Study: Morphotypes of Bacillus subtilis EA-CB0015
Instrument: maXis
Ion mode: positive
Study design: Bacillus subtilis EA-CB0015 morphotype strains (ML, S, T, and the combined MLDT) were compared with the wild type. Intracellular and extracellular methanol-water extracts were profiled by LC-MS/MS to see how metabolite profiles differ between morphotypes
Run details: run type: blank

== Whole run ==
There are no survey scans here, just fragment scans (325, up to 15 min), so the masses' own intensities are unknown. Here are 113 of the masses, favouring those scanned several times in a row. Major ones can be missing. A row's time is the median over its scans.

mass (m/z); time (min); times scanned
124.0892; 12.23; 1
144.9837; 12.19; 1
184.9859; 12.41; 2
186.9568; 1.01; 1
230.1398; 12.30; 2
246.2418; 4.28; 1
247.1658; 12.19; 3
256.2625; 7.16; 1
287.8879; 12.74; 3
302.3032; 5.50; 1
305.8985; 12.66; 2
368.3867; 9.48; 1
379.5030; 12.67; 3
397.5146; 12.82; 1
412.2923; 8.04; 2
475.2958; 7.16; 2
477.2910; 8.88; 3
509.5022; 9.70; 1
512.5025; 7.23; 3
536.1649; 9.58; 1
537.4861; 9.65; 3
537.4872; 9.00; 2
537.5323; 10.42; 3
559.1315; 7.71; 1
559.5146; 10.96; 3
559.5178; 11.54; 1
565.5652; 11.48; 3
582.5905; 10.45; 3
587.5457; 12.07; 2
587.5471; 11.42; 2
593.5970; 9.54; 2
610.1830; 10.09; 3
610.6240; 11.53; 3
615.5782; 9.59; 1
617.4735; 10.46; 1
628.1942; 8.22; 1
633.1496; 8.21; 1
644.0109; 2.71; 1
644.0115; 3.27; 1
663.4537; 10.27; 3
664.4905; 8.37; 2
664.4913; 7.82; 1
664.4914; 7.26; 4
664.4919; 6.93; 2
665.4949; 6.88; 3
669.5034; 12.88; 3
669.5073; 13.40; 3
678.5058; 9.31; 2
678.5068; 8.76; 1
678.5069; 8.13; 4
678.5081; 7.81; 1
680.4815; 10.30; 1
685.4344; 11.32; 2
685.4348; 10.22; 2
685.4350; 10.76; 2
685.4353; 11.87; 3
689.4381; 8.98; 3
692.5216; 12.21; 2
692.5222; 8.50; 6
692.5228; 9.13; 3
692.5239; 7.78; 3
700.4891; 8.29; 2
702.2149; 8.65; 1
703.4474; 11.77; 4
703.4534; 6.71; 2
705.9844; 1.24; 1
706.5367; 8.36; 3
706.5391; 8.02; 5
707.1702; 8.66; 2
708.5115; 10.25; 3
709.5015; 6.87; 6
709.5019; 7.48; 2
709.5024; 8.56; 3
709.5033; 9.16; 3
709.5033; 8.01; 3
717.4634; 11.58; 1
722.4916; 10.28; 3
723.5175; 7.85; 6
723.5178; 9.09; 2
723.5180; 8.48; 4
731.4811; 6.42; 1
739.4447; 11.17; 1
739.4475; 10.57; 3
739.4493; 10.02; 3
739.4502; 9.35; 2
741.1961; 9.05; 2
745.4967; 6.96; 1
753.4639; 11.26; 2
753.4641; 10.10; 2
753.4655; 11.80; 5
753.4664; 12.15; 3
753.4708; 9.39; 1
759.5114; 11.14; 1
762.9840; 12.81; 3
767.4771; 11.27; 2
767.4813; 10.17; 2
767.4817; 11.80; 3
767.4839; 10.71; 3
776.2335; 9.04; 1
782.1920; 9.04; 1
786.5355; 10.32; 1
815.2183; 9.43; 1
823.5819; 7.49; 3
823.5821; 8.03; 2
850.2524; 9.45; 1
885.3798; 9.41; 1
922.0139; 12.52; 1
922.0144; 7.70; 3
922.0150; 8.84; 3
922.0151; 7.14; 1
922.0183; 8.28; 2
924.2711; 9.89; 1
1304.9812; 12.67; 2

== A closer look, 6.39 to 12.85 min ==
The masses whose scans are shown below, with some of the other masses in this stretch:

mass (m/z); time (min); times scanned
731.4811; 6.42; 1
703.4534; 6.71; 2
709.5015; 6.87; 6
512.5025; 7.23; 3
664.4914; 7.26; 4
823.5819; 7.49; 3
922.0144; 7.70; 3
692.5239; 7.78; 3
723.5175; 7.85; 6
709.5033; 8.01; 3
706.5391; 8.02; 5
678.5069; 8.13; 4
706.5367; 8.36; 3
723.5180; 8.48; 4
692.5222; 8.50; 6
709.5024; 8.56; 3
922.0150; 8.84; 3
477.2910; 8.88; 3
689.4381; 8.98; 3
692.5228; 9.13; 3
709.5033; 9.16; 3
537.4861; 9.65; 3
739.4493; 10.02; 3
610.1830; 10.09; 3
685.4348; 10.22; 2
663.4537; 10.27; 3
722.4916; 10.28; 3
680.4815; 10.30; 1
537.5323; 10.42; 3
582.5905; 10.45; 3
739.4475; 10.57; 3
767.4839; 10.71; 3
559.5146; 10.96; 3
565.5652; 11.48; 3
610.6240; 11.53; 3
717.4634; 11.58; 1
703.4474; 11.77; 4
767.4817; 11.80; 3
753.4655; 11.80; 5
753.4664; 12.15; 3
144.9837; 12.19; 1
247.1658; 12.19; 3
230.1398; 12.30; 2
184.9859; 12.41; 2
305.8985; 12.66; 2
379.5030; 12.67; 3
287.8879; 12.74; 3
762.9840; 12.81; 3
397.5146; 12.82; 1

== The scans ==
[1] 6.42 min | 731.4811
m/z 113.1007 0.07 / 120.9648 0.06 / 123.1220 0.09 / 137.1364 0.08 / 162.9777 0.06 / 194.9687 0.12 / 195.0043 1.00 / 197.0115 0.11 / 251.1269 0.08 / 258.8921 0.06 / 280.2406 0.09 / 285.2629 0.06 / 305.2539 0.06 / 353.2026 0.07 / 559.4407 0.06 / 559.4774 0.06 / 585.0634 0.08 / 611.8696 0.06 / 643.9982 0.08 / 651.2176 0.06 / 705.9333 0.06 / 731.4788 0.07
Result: Ion C37H73NaO10P+, likely [M+Na]+ of C37H73O10P; structure open. (p = 0.85). Likely class: Glycerophospholipids.
Annotated peaks:
162.9777 C2H5NaO5P+
559.4407 C35H59O5+
559.4774 C36H63O4+
731.4788 precursor

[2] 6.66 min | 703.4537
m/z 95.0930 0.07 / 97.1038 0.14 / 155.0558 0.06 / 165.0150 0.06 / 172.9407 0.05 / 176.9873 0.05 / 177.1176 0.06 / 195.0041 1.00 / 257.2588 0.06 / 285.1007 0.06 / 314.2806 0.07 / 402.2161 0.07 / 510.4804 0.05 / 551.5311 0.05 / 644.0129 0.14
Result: Tentative composition C35H69NaO10P+. (p = 0.53).
Annotated peaks:
155.0558 C4H11O6+

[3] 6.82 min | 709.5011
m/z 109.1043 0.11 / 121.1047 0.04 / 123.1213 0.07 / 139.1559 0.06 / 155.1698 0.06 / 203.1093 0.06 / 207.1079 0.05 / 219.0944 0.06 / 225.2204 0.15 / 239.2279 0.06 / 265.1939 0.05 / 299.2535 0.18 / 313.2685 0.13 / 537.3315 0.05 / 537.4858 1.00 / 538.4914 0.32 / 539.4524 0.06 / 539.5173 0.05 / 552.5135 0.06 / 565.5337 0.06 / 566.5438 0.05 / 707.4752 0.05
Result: Ion C37H74O10P+, likely [M+H]+ of C37H73O10P; structure open. (p = 0.81). Likely class: Glycerophospholipids.
Annotated peaks:
225.2204 C15H29O+

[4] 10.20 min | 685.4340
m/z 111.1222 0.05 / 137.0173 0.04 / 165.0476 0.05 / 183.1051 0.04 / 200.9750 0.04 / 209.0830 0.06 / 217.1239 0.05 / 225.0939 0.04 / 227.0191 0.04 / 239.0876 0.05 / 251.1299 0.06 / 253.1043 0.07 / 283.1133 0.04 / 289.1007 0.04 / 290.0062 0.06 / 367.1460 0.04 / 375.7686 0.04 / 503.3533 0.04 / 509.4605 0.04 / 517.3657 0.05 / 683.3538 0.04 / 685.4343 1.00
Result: Tentative composition C42H63NaO4P+. Another ion of the same compound would help confirm this.

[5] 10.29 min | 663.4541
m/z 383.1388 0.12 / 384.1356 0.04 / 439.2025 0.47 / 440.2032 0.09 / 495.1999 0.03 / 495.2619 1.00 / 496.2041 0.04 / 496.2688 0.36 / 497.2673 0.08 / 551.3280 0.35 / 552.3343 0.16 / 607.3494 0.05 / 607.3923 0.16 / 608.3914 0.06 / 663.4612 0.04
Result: [M+H]+ of C42H63O4P, probably Tris(2,4-di-tert-butylphenyl)phosphate, CC(C)(C)c1ccc(OP(=O)(Oc2ccc(C(C)(C)C)cc2C(C)(C)C)Oc2ccc(C(C)(C)C)cc2C(C)(C)C)c(C(C)(C)C)c1.

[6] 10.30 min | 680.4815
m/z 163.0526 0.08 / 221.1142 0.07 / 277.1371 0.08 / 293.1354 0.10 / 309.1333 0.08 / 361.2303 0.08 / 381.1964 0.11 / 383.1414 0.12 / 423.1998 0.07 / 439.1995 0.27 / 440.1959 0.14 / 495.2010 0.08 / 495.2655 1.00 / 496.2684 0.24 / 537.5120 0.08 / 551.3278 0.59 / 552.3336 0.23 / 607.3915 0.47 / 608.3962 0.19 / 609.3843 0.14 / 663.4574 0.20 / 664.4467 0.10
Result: Comes out with scan 5, and together they fit one molecule, C42H63O4P, as [M+H]+ there and [M+NH4]+ here. [M+NH4]+ of C42H63O4P, probably Tris(2,4-di-tert-butylphenyl)phosphate, CC(C)(C)c1ccc(OP(=O)(Oc2ccc(C(C)(C)C)cc2C(C)(C)C)Oc2ccc(C(C)(C)C)cc2C(C)(C)C)c(C(C)(C)C)c1. (p = 0.74). Likely class: Organic phosphoric acids and derivatives. This scan alone may not settle the call.
Annotated peaks:
163.0526 C6H12O3P+
293.1354 C23H17+
383.1414 C22H24O4P+
440.1959 C25H31NO4P+
495.2655 C30H40O4P+
551.3278 C34H48O4P+
607.3915 C38H56O4P+ loss of C4H11N
663.4574 C42H64O4P+ loss of NH3
664.4467 C41H63NO4P+ loss of CH4
Candidates for C42H63O4P [M+NH4]+, with the chance of each:
Tris(2,4-di-tert-butylphenyl)phosphate, CC(C)(C)c1ccc(OP(=O)(Oc2ccc(C(C)(C)C)cc2C(C)(C)C)Oc2ccc(C(C)(C)C)cc2C(C)(C)C)c(C(C)(C)C)c1 (74%)
not listed (26%)

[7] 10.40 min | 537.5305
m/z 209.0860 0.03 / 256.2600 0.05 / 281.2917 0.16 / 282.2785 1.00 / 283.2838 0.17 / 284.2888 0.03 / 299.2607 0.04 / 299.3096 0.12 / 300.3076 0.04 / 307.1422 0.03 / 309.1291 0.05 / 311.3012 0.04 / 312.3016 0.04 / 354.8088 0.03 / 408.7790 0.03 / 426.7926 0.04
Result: Tentatively N-[2-(hexadecanoylamino)ethyl]hexadecanamide, CCCCCCCCCCCCCCCC(=O)NCCNC(=O)CCCCCCCCCCCCCCC or a related isomer (C34H68N2O2, [M+H]+). (p = 0.59). Likely class: Fatty Acyls. This scan alone may not settle the call.
Annotated peaks:
282.2785 C18H36NO+

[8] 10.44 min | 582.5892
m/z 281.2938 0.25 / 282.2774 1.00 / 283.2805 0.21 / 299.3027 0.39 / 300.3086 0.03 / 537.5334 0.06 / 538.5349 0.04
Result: Tentative composition C36H76N3O2+. (p = 0.51).
Annotated peaks:
281.2938 C18H37N2+
282.2774 C18H36NO+
537.5334 C34H69N2O2+ loss of C2H7N
Candidates for C36H72N2O2 [M+NH4]+, with the chance of each:
N-[2-(hexadecanoylamino)ethyl]octadecanamide, CCCCCCCCCCCCCCCCCC(=O)NCCNC(=O)CCCCCCCCCCCCCCC (43%)
not listed (57%)

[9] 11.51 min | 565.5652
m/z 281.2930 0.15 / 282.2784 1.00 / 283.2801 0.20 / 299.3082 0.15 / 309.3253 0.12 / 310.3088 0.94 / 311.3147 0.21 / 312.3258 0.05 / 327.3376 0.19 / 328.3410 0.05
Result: Likely N-[2-(hexadecanoylamino)ethyl]octadecanamide, CCCCCCCCCCCCCCCCCC(=O)NCCNC(=O)CCCCCCCCCCCCCCC or a close isomer (C36H72N2O2, [M+H]+). (p = 0.72).
Annotated peaks:
282.2784 C18H36NO+
299.3082 C18H39N2O+
309.3253 C20H41N2+
310.3088 C20H40NO+
312.3258 C20H42NO+
327.3376 C20H43N2O+

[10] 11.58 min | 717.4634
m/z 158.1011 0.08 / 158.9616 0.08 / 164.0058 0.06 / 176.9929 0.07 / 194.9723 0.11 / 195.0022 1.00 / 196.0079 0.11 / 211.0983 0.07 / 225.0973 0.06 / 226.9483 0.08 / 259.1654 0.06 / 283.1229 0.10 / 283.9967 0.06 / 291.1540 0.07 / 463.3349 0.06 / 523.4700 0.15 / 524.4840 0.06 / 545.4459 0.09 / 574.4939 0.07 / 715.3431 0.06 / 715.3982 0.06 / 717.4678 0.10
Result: Tentative composition C36H71NaO10P+. (p = 0.58).
Annotated peaks:
176.9929 C3H7NaO5P+
195.0022 C3H9NaO6P+
211.0983 C11H15O4+
225.0973 C8H17O7+
463.3349 C26H49NaO3P+
717.4678 precursor

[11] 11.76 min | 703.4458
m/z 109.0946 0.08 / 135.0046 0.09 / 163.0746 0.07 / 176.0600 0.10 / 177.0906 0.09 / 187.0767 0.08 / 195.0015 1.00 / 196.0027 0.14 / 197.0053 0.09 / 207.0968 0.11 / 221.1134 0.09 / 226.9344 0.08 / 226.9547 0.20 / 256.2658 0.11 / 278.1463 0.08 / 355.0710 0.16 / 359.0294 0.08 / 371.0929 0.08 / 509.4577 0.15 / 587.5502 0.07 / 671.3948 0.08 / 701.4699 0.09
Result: Tentative composition C35H69NaO10P+.
Annotated peaks:
187.0767 C12H11O2+
221.1134 C11H18NaO3+

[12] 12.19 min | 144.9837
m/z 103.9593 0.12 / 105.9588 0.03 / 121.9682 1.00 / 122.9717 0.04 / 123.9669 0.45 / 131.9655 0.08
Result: Tentative composition C5H2N2NaS+. This spectrum alone may not be enough to confirm it. Much of the strong signal is not assigned to this ion.

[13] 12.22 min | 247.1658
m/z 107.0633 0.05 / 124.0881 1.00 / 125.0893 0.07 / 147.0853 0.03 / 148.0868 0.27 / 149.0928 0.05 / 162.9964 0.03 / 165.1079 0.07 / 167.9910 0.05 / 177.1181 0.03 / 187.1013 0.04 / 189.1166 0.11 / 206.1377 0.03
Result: Tentative composition C12H19N6+. This scan alone may not settle the call. (p = 0.86).
Annotated peaks:
124.0881 C6H10N3+
148.0868 C8H10N3+ loss of C4H9N3

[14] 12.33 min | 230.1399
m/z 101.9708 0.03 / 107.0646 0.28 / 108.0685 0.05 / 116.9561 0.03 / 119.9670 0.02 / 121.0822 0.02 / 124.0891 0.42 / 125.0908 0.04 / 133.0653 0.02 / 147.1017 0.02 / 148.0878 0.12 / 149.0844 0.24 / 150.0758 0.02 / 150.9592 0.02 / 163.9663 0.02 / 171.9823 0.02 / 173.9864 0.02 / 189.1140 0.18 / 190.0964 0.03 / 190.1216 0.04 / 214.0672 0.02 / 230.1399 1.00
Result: Tentative composition C12H16N5+. This scan alone may not settle the call.

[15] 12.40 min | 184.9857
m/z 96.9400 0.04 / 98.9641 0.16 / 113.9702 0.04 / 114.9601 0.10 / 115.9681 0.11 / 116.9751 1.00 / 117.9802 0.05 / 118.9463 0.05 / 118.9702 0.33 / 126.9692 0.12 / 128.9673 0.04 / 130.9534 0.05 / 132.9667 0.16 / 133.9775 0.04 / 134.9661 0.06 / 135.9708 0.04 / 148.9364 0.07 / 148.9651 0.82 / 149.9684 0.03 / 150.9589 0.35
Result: Likely inorganic or metal-containing ion. (p = 0.80)

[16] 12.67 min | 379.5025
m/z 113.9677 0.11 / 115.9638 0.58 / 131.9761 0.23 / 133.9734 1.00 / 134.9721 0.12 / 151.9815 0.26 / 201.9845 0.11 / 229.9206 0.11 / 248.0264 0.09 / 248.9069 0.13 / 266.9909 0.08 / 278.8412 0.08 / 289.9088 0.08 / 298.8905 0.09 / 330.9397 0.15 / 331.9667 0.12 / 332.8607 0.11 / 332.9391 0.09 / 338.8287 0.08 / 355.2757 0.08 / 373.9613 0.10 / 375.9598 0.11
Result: Likely inorganic or metal-containing ion. This scan alone may not settle the call. (p = 0.76)

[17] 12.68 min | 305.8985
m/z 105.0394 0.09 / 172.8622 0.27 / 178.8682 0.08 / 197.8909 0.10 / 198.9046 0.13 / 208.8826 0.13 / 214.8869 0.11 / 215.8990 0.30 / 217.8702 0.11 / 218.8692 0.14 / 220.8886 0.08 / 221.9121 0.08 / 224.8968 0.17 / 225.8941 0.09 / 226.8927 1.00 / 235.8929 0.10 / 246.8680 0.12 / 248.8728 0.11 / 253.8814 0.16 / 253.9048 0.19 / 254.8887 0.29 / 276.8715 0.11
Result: Likely inorganic or metal-containing ion. This scan alone may not settle the call. (p = 0.78)

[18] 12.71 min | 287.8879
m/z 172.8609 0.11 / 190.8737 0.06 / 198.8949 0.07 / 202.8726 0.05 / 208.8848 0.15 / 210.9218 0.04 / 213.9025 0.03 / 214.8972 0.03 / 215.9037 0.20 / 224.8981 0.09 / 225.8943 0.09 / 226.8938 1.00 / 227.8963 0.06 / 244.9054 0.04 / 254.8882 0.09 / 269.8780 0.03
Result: Likely inorganic or metal-containing ion. (p = 0.80)

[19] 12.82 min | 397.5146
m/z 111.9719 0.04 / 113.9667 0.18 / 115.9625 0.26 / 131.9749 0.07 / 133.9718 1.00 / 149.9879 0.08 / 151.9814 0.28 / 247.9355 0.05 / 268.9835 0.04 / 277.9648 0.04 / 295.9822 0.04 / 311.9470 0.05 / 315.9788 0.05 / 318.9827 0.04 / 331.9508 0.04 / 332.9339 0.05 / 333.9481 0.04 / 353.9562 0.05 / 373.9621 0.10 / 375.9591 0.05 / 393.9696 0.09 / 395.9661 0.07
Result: Likely inorganic or metal-containing ion. (p = 0.80)

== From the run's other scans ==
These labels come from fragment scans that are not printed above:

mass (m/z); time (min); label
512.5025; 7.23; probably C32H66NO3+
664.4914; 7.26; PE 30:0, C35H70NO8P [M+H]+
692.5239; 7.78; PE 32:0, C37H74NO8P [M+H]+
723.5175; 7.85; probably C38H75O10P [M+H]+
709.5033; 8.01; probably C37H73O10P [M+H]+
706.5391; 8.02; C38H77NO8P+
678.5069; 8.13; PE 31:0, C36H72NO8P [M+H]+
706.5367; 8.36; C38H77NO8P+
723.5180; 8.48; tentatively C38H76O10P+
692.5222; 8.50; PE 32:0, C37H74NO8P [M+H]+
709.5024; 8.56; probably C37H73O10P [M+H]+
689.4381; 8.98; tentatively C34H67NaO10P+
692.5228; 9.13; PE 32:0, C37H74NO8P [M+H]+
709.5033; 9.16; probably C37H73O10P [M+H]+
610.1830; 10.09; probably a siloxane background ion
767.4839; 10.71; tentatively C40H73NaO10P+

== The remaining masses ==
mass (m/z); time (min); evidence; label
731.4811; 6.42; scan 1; probably C37H73O10P [M+Na]+
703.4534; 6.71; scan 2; tentatively C35H69NaO10P+
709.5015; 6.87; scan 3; probably C37H73O10P [M+H]+
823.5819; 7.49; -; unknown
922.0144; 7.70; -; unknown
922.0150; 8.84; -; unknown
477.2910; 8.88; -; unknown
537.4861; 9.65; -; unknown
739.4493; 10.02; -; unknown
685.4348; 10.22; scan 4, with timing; probably [M+Na]+ of the molecule that gives 663.4537 (likely Tris(2,4-di-tert-butylphenyl)phosphate), usually a lab contaminant
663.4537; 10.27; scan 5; likely Tris(2,4-di-tert-butylphenyl)phosphate, C42H63O4P [M+H]+, usually a lab contaminant
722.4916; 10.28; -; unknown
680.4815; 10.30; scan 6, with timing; probably [M+NH4]+ of the molecule that gives 663.4537 (likely Tris(2,4-di-tert-butylphenyl)phosphate), usually a lab contaminant
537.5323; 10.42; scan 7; tentatively N-[2-(hexadecanoylamino)ethyl]hexadecanamide or an isomer, C34H68N2O2 [M+H]+, usually a lab contaminant
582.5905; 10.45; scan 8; tentatively C36H76N3O2+
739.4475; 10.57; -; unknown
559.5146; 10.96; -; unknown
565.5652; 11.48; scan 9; likely N-[2-(hexadecanoylamino)ethyl]octadecanamide or an isomer, C36H72N2O2 [M+H]+, usually a lab contaminant
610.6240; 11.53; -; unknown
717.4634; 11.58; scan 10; tentatively C36H71NaO10P+
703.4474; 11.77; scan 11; tentatively C35H69NaO10P+
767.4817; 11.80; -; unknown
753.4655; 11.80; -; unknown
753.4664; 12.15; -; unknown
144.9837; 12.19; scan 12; tentatively C5H2N2NaS+ (the spectrum may be mixed)
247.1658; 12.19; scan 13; tentatively C12H19N6+
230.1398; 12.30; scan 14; tentatively C12H16N5+
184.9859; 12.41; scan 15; probably an inorganic or metal-containing ion
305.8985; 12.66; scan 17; probably an inorganic or metal-containing ion
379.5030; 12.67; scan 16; probably an inorganic or metal-containing ion
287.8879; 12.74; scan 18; probably an inorganic or metal-containing ion
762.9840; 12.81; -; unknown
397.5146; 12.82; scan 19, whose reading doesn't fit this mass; unknown

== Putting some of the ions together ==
- At 10.27 min, 3 masses probably come from one molecule, likely Tris(2,4-di-tert-butylphenyl)phosphate (C42H63O4P), usually a lab contaminant: 663.4537 [M+H]+, 685.4348 [M+Na]+ and 680.4815 [M+NH4]+.